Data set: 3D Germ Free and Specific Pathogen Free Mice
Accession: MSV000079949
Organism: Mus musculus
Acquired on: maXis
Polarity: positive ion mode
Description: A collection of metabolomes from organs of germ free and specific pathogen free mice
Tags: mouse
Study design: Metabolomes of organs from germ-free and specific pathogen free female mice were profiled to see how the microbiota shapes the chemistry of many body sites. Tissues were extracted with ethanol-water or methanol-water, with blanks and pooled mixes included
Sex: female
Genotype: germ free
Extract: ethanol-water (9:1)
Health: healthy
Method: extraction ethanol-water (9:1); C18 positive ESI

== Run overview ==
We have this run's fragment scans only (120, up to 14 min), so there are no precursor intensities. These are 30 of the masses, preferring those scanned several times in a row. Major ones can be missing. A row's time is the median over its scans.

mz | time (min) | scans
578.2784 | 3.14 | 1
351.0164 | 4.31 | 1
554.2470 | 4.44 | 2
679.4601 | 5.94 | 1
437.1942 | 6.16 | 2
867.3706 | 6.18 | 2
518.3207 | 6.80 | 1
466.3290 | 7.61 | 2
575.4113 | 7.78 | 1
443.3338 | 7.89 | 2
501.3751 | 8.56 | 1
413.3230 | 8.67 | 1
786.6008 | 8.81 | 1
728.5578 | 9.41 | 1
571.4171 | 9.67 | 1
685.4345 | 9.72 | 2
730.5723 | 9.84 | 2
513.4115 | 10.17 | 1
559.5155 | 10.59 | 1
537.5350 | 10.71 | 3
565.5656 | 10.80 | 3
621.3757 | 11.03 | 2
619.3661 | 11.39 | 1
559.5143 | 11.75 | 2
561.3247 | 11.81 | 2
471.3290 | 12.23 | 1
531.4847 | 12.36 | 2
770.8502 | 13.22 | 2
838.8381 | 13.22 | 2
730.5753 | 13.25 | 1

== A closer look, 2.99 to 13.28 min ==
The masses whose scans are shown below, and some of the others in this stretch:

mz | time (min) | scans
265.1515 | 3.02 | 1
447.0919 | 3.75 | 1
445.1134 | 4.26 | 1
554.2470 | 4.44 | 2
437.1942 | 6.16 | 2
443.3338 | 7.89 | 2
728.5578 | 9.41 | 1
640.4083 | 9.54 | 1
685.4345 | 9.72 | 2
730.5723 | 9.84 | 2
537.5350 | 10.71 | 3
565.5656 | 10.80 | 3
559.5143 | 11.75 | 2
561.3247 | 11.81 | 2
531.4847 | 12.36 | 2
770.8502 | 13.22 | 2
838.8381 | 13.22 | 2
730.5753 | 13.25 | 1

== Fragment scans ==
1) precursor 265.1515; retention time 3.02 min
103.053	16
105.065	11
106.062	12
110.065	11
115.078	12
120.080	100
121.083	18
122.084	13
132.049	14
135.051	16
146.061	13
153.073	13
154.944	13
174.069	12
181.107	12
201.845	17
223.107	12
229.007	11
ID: Low-mass fragments fit 105.065 C3H9N2O2+. No confident formula. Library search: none.

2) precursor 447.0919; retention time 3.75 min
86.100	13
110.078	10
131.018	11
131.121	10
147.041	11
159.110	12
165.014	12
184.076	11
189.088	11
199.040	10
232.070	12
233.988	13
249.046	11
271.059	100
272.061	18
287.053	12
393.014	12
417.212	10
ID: Tentative composition C21H19O11+. Some main peaks are unassigned, so the spectrum may be mixed.

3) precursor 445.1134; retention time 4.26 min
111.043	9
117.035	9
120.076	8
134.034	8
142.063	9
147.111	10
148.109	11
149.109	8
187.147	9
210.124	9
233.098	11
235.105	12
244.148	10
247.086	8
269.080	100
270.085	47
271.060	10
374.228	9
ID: Ion C22H21O10+, likely [M+H]+ of C22H20O10; structure open. (p = 0.73).
Peaks:
  m/z 269.080 C16H13O4+
  m/z 271.060 C15H11O5+

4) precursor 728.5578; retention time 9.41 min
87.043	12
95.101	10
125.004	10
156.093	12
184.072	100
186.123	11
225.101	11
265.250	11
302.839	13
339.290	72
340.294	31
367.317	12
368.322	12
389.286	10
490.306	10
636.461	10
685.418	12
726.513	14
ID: Tentative composition C41H79NO7P+. (p = 0.58). Likely class: Glycerophospholipids.
Peaks:
  m/z 184.072 C5H15NO4P+
  m/z 225.101 C11H15NO4+•
  m/z 339.290 C21H39O3+
  m/z 389.286 C28H37O+

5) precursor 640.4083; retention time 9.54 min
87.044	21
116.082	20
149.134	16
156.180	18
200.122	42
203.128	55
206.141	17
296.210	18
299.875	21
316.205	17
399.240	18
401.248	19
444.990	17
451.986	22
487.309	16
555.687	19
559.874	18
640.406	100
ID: Low-mass fragments fit 87.044 C4H7O2+. No confident formula. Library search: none.

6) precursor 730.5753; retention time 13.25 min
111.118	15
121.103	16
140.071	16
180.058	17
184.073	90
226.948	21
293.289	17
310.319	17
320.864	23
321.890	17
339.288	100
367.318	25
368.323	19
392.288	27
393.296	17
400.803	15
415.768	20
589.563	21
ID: Tentative composition C41H81NO7P+.

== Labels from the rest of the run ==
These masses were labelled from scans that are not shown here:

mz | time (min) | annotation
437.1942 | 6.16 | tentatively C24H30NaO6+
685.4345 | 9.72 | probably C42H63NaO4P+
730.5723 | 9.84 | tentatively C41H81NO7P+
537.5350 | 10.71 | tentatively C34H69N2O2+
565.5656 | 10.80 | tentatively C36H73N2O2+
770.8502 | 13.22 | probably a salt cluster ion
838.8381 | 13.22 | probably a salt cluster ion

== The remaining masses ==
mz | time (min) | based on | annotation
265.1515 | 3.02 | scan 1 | not assigned
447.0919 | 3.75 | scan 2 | tentatively C21H19O11+ (the spectrum may be mixed)
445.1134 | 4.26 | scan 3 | probably C22H20O10 [M+H]+
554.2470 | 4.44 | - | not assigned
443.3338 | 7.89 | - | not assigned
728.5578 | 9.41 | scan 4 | tentatively C41H79NO7P+
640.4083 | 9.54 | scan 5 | not assigned
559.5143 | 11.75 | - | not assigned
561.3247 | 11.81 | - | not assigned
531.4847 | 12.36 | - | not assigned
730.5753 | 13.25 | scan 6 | tentatively C41H81NO7P+